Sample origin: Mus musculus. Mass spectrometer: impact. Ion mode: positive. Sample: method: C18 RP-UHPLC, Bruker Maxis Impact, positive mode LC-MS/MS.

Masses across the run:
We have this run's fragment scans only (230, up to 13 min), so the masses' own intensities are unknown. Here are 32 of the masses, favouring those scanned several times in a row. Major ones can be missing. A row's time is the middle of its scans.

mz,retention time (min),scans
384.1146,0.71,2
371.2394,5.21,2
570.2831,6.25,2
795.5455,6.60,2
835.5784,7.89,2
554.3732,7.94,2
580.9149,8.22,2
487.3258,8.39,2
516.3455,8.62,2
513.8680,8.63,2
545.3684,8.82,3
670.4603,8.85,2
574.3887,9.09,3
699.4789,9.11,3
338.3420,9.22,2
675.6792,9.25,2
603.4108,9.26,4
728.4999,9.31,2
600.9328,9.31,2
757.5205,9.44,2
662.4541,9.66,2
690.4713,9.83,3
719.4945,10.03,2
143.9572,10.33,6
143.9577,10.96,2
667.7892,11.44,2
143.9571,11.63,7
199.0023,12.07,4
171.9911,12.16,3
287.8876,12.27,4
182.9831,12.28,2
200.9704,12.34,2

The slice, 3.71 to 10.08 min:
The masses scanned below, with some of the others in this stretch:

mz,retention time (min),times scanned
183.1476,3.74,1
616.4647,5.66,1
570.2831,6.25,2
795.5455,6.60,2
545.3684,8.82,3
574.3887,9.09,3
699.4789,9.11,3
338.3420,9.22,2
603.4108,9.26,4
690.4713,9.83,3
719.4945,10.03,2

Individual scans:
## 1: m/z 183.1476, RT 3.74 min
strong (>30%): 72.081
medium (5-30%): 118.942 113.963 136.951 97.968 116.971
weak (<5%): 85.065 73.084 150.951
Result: Ion formula probably C10H19N2O+.
Annotated peaks:
  85.065: C5H9O+ loss of C5H10N2
  72.081: C4H10N+

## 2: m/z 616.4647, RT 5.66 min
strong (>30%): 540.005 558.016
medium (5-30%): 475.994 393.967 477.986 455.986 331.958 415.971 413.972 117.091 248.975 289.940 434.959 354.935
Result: Ion formula probably C30H66NO11+. This scan alone may not settle the call. Much of the strong signal is not assigned to this ion.

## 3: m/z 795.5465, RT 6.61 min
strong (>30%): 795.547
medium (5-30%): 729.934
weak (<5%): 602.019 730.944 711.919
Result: Ion formula probably C39H80NaO14+. This ion alone may not settle the call.

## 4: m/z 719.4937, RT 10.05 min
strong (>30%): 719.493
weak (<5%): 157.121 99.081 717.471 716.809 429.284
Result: Tentative formulas, best first: C38H71O12+ 0.13.

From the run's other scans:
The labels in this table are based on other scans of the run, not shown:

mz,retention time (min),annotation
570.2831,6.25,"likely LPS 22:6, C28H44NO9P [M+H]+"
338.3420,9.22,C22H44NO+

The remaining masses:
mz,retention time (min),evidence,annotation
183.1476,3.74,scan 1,tentatively C10H19N2O+
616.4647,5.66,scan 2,tentatively C30H66NO11+ (the spectrum may be mixed)
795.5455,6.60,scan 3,tentatively C39H80NaO14+
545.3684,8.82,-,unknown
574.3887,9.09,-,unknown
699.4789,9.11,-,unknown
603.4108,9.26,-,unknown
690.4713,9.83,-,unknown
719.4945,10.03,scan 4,unknown